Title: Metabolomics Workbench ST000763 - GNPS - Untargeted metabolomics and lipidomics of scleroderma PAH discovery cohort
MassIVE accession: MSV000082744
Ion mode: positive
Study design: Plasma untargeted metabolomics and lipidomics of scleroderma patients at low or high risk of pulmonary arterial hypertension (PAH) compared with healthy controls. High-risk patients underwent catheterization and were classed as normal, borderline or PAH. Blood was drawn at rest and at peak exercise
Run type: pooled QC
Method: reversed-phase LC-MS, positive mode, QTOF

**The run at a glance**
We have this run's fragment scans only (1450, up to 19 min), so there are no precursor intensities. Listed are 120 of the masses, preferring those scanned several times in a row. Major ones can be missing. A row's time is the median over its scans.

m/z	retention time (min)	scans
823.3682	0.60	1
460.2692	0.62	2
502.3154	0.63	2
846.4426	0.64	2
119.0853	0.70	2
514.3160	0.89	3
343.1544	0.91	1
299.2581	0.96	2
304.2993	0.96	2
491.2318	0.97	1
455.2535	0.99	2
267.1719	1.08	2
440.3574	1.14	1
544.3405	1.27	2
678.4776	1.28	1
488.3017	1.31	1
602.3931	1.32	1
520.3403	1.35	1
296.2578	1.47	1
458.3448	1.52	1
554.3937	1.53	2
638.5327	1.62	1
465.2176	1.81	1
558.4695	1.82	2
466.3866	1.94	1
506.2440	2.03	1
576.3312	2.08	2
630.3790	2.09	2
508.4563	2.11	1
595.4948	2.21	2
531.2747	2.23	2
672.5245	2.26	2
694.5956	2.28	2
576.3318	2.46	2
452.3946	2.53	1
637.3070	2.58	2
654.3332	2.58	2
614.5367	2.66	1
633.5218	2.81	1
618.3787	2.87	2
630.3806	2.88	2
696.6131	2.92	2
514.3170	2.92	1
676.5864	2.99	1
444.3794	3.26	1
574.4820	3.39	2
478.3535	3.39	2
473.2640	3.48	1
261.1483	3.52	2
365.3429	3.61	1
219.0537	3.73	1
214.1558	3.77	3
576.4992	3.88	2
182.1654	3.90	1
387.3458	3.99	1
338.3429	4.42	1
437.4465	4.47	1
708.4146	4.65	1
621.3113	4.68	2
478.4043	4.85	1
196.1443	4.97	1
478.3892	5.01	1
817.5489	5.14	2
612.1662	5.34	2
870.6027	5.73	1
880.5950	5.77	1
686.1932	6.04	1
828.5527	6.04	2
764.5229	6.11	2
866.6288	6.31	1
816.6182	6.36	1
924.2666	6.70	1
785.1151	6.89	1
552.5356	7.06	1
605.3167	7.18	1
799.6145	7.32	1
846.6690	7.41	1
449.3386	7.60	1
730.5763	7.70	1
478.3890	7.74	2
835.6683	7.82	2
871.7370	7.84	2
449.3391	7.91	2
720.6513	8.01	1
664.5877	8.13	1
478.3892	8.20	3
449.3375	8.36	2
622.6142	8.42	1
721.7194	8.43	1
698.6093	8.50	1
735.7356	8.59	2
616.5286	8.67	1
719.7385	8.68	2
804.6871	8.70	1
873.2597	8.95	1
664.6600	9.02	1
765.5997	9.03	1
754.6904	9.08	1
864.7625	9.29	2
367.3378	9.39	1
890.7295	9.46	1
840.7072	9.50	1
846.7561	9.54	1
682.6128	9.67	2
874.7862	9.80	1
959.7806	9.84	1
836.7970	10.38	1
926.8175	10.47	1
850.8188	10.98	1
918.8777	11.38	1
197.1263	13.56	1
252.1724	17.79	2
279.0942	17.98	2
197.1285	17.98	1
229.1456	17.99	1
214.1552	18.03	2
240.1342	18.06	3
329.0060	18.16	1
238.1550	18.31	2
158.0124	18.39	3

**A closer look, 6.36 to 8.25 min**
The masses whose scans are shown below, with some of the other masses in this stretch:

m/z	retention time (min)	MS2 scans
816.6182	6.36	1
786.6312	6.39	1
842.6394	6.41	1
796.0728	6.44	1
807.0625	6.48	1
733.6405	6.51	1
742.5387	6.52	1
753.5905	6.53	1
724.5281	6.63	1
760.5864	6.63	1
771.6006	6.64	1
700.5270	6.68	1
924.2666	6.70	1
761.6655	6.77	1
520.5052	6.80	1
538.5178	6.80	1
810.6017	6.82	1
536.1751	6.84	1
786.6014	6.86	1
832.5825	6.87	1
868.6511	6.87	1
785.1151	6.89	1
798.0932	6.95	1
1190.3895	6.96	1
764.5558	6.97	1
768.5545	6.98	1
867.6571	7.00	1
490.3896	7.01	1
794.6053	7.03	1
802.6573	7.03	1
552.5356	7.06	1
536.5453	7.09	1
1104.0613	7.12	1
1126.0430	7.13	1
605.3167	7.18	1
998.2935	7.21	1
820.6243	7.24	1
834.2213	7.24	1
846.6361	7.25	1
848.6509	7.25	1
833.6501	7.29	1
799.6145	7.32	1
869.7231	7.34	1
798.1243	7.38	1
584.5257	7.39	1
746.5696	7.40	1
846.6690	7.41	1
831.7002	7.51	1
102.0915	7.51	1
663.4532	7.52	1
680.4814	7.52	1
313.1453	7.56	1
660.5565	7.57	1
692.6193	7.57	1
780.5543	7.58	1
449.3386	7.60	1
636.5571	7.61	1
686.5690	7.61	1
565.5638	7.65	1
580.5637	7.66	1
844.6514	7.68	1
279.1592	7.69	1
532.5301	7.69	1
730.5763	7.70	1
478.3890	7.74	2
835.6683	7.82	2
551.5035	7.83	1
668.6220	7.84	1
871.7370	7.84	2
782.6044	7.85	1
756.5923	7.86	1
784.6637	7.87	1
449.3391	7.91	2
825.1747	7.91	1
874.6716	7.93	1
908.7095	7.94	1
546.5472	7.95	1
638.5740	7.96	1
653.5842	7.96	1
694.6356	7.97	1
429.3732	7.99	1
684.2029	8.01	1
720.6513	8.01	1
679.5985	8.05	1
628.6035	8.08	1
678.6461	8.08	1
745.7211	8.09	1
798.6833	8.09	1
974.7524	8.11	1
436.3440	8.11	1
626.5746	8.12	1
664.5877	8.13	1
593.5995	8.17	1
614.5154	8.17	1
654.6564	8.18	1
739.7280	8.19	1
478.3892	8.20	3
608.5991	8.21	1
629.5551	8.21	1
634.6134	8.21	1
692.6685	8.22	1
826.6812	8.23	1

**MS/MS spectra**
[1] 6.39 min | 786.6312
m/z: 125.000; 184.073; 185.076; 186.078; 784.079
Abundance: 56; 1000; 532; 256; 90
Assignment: Best ion formula, uncertain: C45H87NO7P+.

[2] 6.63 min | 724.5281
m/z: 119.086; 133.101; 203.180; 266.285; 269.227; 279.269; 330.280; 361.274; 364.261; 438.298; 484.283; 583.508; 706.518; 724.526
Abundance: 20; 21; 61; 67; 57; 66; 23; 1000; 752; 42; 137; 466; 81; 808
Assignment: A weak lead: PE O-36:5, C41H74NO7P, [M+H]+. (p = 0.59).
Peaks: 724.526 C41H75NO7P+ precursor; 706.518 C41H73NO6P+ loss of H2O; 583.508 C39H67O3+; 484.283 C25H43NO6P+; 438.298 C21H45NO6P+; 364.261 C18H39NO4P+; 361.274 C23H37O3+; 279.269 C19H35O+; 269.227 C20H29+; 266.285 C18H36N+; 203.180 C15H23+

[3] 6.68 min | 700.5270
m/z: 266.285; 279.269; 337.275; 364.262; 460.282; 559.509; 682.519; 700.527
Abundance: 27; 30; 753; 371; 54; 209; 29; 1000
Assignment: A weak lead: PE O-34:3, C39H74NO7P, [M+H]+. (p = 0.58).
Peaks: 700.527 C39H75NO7P+ precursor; 559.509 C37H67O3+; 460.282 C23H43NO6P+; 337.275 C21H37O3+

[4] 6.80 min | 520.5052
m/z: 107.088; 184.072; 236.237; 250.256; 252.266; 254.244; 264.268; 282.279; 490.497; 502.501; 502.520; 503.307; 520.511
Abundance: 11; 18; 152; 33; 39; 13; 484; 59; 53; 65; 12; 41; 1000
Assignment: A weak lead: Cer 34:1;O2, C34H67NO3, [M+H-H2O]+. (p = 0.52).
Peaks: 520.511 C34H66NO2+ precursor; 502.501 C34H64NO+ loss of H2O; 490.497 C33H64NO+ loss of CH2O; 282.279 C18H36NO+; 264.268 C18H34N+; 236.237 C16H30N+

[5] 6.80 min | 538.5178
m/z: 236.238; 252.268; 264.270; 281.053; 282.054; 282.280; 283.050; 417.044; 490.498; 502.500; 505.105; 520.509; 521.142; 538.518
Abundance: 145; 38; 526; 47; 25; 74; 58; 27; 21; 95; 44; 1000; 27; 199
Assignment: Appears at about the same time as scan 4, and together they fit one molecule, C34H67NO3, as [M+H-H2O]+ there and [M+H]+ here. Fragments are those of a ceramide. Mass fits Cer 18:1;O2/16:0, C34H67NO3, as [M+H]+.
Peaks: 538.518 C34H68NO3+ precursor; 520.509 C34H66NO2+ loss of H2O; 502.500 C34H64NO+ loss of 2 H2O; 282.280 C18H36NO+; 264.270 C18H34N+; 236.238 C16H30N+

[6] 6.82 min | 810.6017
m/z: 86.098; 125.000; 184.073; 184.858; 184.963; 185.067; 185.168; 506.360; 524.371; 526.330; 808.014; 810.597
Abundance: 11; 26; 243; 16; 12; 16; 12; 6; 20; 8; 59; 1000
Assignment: PC 38:4, C46H84NO8P, [M+H]+; phosphatidylcholine by its class-specific fragments.
Peaks: 810.597 C46H85NO8P+ precursor; 524.371 C26H55NO7P+; 184.073 C5H15NO4P+; 125.000 C2H6O4P+

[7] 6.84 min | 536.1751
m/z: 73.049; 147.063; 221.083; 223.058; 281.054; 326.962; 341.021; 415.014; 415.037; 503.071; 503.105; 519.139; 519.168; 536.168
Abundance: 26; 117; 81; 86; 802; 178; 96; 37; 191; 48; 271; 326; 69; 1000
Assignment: Reads as siloxane background ion. (p = 0.95)

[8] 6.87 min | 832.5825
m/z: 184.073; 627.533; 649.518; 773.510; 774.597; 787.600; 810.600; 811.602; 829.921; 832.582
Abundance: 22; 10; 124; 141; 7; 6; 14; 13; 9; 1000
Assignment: Comes out with scan 6, and together they fit one molecule, C46H84NO8P, as [M+H]+ there and [M+Na]+ here. That would make the ion C46H84NNaO8P+.
Peaks: 832.582 C46H84NNaO8P+ precursor; 773.510 C43H75NaO8P+ loss of C3H9N

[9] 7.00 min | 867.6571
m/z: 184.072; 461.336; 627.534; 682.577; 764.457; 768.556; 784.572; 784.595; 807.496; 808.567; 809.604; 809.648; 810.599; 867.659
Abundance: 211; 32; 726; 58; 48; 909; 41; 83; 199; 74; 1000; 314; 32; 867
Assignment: Best ion formula, uncertain: C49H92N2O8P+.
Peaks: 867.659 C49H92N2O8P+ precursor; 809.604 C47H86O8P+ loss of C2H6N2; 768.556 C43H79NO8P+ loss of C6H13N

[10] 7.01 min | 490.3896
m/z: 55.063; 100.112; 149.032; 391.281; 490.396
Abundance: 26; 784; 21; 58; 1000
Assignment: Small ions: 100.112 C6H14N+. Tentative formulas, best first: C30H52NO4+, score 0.55. Top candidate: [M+H]+ of C30H51NO4. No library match.

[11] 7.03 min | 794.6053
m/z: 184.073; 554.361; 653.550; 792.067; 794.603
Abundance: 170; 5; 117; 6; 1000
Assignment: Likely formula C46H84NO7P ([M+H]+, ion C46H85NO7P+). (p = 0.81). Likely class: Glycerophospholipids.
Peaks: 794.603 C46H85NO7P+ precursor; 184.073 C5H15NO4P+

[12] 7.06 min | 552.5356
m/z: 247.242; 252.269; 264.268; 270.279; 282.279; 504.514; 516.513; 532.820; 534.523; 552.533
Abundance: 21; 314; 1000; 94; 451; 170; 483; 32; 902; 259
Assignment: Fragments are those of a ceramide. Mass fits Cer 18:1;O2/17:0, C35H69NO3, as [M+H]+.
Peaks: 552.533 C35H70NO3+ precursor; 534.523 C35H68NO2+ loss of H2O; 516.513 C35H66NO+ loss of 2 H2O; 504.514 C34H66NO+ loss of CH4O2; 282.279 C18H36NO+; 270.279 C17H36NO+; 264.268 C18H34N+; 252.269 C17H34N+

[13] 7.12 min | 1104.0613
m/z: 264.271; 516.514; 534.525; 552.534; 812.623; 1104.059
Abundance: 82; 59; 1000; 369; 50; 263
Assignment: Elutes with scan 12, and the two masses fit one molecule, C35H69NO3, as [M+H]+ there and [2M+H]+ here. So this ion is probably C70H139N2O6+.

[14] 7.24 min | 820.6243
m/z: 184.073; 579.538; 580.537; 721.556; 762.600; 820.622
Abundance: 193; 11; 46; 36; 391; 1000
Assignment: Best ion formula, uncertain: C48H87NO7P+.

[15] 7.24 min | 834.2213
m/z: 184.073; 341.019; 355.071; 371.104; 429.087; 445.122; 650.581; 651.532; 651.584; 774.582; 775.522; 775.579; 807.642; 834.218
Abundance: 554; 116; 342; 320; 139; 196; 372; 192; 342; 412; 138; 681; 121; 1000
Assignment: Reads as siloxane background ion. A better scan would help confirm this. (p = 0.93)

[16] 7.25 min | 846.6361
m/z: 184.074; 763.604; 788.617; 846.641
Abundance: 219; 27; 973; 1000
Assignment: Best ion formula, uncertain: C50H89NO7P+. A better scan would help confirm this.

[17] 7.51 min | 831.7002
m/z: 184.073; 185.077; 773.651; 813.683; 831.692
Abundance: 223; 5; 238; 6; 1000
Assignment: Probably SM 42:1;O3, C47H95N2O7P, as [M+H]+. A better scan would help confirm this. (p = 0.76).
Peaks: 831.692 C47H96N2O7P+ precursor; 773.651 C44H90N2O6P+ loss of C3H6O; 184.073 C5H15NO4P+

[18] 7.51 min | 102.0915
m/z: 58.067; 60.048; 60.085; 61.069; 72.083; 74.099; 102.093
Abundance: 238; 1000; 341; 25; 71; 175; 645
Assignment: Best ion formula, uncertain: C5H12NO+.

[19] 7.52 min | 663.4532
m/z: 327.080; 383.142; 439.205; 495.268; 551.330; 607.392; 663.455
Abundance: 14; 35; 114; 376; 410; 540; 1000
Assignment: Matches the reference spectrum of Tris(2,4-di-tert-butylphenyl)phosphate. Formula C42H63O4P, ion [M+H]+, structure CC(C)(C)c1ccc(OP(=O)(Oc2ccc(C(C)(C)C)cc2C(C)(C)C)Oc2ccc(C(C)(C)C)cc2C(C)(C)C)c(C(C)(C)C)c1. Compound class: Organic acids and derivatives > Organic phosphoric acids and derivatives.
Peaks: 663.455 C42H64O4P+ precursor; 607.392 C38H56O4P+ loss of C4H8; 551.330 C34H48O4P+; 495.268 C30H40O4P+; 439.205 C26H32O4P+; 383.142 C22H24O4P+

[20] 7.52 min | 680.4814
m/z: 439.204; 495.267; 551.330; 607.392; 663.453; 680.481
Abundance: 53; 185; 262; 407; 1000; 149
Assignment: Comes out with scan 19, and the two masses fit one molecule, C42H63O4P, as [M+H]+ there and [M+NH4]+ here. [M+NH4]+ of C42H63O4P, probably Tris(2,4-di-tert-butylphenyl)phosphate, CC(C)(C)c1ccc(OP(=O)(Oc2ccc(C(C)(C)C)cc2C(C)(C)C)Oc2ccc(C(C)(C)C)cc2C(C)(C)C)c(C(C)(C)C)c1. (p = 0.73). Likely class: Organic phosphoric acids and derivatives.
Peaks: 680.481 C42H67NO4P+ precursor; 663.453 C42H64O4P+ loss of NH3; 607.392 C38H56O4P+ loss of C4H11N; 551.330 C34H48O4P+; 495.267 C30H40O4P+; 439.204 C26H32O4P+
Candidates for C42H63O4P [M+NH4]+, with the chance of each: 0.73 Tris(2,4-di-tert-butylphenyl)phosphate, CC(C)(C)c1ccc(OP(=O)(Oc2ccc(C(C)(C)C)cc2C(C)(C)C)Oc2ccc(C(C)(C)C)cc2C(C)(C)C)c(C(C)(C)C)c1; 0.04 tris(3,5-ditert-butylphenyl) phosphate, CC(C)(C)c1cc(OP(=O)(Oc2cc(C(C)(C)C)cc(C(C)(C)C)c2)Oc2cc(C(C)(C)C)cc(C(C)(C)C)c2)cc(C(C)(C)C)c1; 0.23 none of these

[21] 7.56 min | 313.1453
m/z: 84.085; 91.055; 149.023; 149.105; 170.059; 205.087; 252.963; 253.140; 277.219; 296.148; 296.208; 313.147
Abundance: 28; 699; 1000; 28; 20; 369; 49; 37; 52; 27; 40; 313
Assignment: Likely Benzyl butyl phthalate, CCCCOC(=O)c1ccccc1C(=O)OCc1ccccc1 or a close isomer (C19H20O4, [M+H]+). (p = 0.80). Likely class: Benzene and substituted derivatives.
Peaks: 313.147 C19H21O4+ precursor; 205.087 C12H13O3+; 149.023 C8H5O3+; 91.055 C7H7+
Candidates for C19H20O4 [M+H]+, with the chance of each: 0.45 Benzyl butyl phthalate, CCCCOC(=O)c1ccccc1C(=O)OCc1ccccc1; 0.55 none of these

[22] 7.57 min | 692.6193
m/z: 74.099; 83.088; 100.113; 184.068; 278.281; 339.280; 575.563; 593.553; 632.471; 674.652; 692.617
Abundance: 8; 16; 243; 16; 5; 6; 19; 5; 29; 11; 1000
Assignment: Best ion formula, uncertain: C43H82NO5+. A better scan would help confirm this. (p = 0.74).
Peaks: 692.617 C43H82NO5+ precursor; 100.113 C6H14N+

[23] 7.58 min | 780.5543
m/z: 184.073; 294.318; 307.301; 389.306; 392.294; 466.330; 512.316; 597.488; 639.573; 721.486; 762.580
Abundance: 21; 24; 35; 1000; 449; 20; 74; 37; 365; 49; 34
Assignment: Likely formula C44H78NO8P ([M+H]+, ion C44H79NO8P+). (p = 0.79).
Peaks: 639.573 C43H75O3+; 512.316 C27H47NO6P+; 389.306 C25H41O3+

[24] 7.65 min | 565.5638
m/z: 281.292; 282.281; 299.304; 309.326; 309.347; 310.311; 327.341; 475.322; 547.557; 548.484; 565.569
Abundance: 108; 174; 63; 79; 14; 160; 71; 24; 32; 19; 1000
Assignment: Best ion formula, uncertain: C36H73N2O2+. This spectrum alone may not be enough to confirm it.

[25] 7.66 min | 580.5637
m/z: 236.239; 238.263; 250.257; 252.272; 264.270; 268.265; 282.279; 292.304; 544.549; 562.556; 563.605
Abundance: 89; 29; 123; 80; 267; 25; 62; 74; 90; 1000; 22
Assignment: A weak lead: Cer 37:1;O2, C37H73NO3, [M+H]+. (p = 0.69).
Peaks: 562.556 C37H72NO2+ loss of H2O; 544.549 C37H70NO+ loss of 2 H2O; 282.279 C18H36NO+; 264.270 C18H34N+; 236.239 C16H30N+

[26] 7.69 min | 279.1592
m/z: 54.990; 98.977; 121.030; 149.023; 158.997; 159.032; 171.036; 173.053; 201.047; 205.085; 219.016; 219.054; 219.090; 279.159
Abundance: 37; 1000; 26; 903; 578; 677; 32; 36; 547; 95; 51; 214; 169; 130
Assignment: Likely calcium adduct ion: CaC10H27N2O4+. (p = 0.73)

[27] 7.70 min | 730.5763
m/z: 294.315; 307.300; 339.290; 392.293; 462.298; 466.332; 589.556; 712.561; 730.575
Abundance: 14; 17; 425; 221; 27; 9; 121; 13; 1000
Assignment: A weak lead: PE O-36:2, C41H80NO7P, [M+H]+. (p = 0.55).
Peaks: 730.575 C41H81NO7P+ precursor; 589.556 C39H73O3+; 462.298 C23H45NO6P+; 392.293 C20H43NO4P+; 339.290 C21H39O3+

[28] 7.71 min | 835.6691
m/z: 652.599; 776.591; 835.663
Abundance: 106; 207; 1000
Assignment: Lipid SM 42:2;O2 (C47H93N2O6P, [M+Na]+); chains and positions are not fixed. (p = 0.95).
Peaks: 835.663 C47H93N2NaO6P+ precursor; 776.591 C44H84NNaO6P+ loss of C3H9N

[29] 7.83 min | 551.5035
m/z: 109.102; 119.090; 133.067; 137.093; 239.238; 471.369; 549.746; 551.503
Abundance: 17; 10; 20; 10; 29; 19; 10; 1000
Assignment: Best ion formula, uncertain: C35H67O4+.

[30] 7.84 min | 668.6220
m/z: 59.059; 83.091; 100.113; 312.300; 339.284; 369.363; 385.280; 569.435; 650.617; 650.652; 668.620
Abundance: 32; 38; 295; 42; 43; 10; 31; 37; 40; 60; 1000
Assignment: Best ion formula, uncertain: C41H82NO5+. A better scan would help confirm this.

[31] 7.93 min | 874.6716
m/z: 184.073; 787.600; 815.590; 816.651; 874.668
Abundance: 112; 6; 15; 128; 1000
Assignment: Best ion formula, uncertain: C52H93NO7P+.

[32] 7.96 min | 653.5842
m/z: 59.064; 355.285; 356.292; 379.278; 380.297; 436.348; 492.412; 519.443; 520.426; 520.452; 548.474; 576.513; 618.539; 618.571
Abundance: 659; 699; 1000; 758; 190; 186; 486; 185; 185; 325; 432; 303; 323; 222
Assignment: Best ion formula, uncertain: C39H77N2O5+. A better scan would help confirm this.

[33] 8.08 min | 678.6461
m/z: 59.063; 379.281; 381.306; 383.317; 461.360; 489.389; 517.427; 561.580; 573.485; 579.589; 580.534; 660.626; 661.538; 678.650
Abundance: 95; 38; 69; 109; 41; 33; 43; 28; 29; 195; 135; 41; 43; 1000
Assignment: Reads as inorganic or metal-containing ion. A better scan would help confirm this. (p = 0.77)

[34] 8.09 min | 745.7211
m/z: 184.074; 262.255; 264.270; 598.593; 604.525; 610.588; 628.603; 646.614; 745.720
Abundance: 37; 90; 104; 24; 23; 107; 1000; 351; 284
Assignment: Tentative formulas, best first: C48H93N2O3+, score 0.16. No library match.

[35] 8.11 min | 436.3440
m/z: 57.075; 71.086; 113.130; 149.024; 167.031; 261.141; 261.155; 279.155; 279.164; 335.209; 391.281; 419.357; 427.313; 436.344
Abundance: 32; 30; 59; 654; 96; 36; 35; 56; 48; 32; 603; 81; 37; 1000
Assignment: Best ion formula, uncertain: C26H46NO4+. A better scan would help confirm this.

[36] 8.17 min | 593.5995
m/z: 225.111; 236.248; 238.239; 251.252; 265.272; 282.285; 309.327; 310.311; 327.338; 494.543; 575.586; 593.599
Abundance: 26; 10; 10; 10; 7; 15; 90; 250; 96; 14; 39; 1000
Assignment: Likely CCCCCCCCCCCCCCCCCC(=O)NCCNC(=O)CCCCCCCCCCCCCCCCC or a close isomer (C38H76N2O2, [M+H]+). (p = 0.73). Likely class: Fatty Acyls.
Peaks: 593.599 C38H77N2O2+ precursor; 575.586 C38H75N2O+ loss of H2O; 327.338 C20H43N2O+; 310.311 C20H40NO+; 309.327 C20H41N2+

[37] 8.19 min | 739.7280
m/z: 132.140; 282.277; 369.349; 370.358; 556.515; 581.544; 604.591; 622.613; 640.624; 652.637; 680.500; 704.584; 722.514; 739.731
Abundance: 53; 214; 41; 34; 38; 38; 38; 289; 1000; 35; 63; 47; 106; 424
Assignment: Tentative formulas, best first: C46H95N2O4+, score 0.16. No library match.

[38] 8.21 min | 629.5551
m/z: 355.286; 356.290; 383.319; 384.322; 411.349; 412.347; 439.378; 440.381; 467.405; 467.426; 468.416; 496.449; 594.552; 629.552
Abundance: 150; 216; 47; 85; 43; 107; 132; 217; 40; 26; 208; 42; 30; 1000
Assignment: Composition C37H74NO6+; not identified further. The selected precursor is its M+1 isotope peak.

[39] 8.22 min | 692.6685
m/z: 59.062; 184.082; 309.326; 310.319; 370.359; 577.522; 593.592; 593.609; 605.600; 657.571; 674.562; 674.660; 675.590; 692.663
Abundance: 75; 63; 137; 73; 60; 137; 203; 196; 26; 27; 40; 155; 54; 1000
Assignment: Reads as inorganic or metal-containing ion. (p = 0.65)

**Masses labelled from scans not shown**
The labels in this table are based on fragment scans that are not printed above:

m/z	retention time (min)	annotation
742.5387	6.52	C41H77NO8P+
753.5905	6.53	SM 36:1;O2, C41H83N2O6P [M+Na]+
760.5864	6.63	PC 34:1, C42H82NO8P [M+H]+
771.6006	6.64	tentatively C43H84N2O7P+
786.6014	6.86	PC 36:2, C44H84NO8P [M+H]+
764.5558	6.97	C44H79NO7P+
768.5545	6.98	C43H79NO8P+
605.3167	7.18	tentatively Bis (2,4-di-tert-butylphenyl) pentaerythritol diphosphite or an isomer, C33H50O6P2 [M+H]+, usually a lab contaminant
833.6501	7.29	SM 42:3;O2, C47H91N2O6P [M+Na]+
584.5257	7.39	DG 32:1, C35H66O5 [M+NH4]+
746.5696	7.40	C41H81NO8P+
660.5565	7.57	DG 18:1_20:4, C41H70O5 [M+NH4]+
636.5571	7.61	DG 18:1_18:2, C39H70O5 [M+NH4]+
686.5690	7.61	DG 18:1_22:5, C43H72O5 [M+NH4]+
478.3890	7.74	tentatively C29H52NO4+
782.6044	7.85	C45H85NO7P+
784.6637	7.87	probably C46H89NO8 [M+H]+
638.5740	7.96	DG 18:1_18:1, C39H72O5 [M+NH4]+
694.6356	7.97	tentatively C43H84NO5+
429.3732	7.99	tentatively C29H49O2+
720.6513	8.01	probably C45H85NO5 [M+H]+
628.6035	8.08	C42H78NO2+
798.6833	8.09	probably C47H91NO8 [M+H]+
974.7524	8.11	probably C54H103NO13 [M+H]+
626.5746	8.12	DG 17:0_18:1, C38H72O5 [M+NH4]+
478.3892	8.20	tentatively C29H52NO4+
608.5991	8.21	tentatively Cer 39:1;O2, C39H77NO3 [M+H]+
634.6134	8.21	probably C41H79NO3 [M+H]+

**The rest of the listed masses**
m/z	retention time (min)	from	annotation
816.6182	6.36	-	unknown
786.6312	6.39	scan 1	perhaps an isotope peak of C45H87NO7P+
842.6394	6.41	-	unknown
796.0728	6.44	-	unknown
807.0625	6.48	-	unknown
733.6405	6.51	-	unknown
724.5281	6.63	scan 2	tentatively PE O-36:5, C41H74NO7P [M+H]+
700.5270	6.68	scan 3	tentatively PE O-34:3, C39H74NO7P [M+H]+
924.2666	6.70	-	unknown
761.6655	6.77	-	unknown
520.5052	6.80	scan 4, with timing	probably [M+H-H2O]+ of the molecule that gives 538.5178 (Cer 18:1;O2/16:0)
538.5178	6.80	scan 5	Cer 18:1;O2/16:0, C34H67NO3 [M+H]+
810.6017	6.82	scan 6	PC 38:4, C46H84NO8P [M+H]+
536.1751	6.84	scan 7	probably a siloxane background ion
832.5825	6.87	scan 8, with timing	probably [M+Na]+ of the molecule that gives 810.6017 (PC 38:4)
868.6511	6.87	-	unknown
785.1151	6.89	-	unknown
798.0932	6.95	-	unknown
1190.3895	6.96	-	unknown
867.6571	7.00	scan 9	tentatively C49H92N2O8P+
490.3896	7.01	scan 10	unknown
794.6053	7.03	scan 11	probably C46H84NO7P [M+H]+
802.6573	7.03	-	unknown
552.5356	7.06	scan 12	Cer 18:1;O2/17:0, C35H69NO3 [M+H]+
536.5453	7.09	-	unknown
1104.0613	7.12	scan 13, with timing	probably [2M+H]+ of the molecule that gives 552.5356 (Cer 18:1;O2/17:0)
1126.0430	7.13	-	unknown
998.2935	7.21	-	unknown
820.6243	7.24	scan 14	tentatively C48H87NO7P+
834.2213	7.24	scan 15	probably a siloxane background ion
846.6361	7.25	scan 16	tentatively C50H89NO7P+
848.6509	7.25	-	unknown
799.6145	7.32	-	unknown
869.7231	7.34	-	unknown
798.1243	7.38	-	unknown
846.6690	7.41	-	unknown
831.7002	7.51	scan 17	likely SM 42:1;O3, C47H95N2O7P [M+H]+
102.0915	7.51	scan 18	tentatively C5H12NO+
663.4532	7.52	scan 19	putatively Tris(2,4-di-tert-butylphenyl)phosphate, C42H63O4P [M+H]+, usually a lab contaminant
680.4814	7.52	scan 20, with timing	probably [M+NH4]+ of the molecule that gives 663.4532 (putatively Tris(2,4-di-tert-butylphenyl)phosphate), usually a lab contaminant
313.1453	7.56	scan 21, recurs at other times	likely Benzyl butyl phthalate or an isomer, C19H20O4 [M+H]+, usually a lab contaminant (perhaps background, or a peak's tail)
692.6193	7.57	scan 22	tentatively C43H82NO5+
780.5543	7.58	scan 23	probably C44H78NO8P [M+H]+
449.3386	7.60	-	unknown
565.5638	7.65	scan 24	tentatively C36H73N2O2+
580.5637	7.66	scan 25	tentatively Cer 37:1;O2, C37H73NO3 [M+H]+
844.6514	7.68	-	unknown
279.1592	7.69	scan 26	probably a calcium adduct ion
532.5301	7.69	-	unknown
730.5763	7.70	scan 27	tentatively PE O-36:2, C41H80NO7P [M+H]+
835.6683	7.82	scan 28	SM 42:2;O2, C47H93N2O6P [M+Na]+
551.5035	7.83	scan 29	tentatively C35H67O4+
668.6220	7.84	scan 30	tentatively C41H82NO5+
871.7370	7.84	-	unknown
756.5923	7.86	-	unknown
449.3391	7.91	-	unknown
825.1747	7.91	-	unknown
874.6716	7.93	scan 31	tentatively C52H93NO7P+
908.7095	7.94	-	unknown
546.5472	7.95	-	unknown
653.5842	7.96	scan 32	tentatively C39H77N2O5+
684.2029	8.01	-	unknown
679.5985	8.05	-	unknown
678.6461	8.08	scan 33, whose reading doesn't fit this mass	unknown
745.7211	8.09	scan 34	unknown
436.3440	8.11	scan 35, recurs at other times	tentatively C26H46NO4+ (perhaps background, or a peak's tail)
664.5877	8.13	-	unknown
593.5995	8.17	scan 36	likely CCCCCCCCCCCCCCCCCC(=O)NCCNC(=O)CCCCCCCCCCCCCCCCC or an isomer, C38H76N2O2 [M+H]+, usually a lab contaminant
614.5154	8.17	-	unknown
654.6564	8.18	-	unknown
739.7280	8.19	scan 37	unknown
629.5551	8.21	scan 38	perhaps an isotope peak of C37H74NO6+
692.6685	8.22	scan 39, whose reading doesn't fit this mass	unknown
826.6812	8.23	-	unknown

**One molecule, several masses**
- At 6.80 min, 2 masses probably come from one molecule, Cer 18:1;O2/16:0 (C34H67NO3): 538.5178 [M+H]+ and 520.5052 [M+H-H2O]+.
- At 6.82 min, 2 masses probably come from one molecule, PC 38:4 (C46H84NO8P): 810.6017 [M+H]+ and 832.5825 [M+Na]+.
- At 7.06 min, 2 masses probably come from one molecule, Cer 18:1;O2/17:0 (C35H69NO3): 552.5356 [M+H]+ and 1104.0613 [2M+H]+.
- At 7.52 min, 2 masses probably come from one molecule, putatively Tris(2,4-di-tert-butylphenyl)phosphate (C42H63O4P), usually a lab contaminant: 663.4532 [M+H]+ and 680.4814 [M+NH4]+.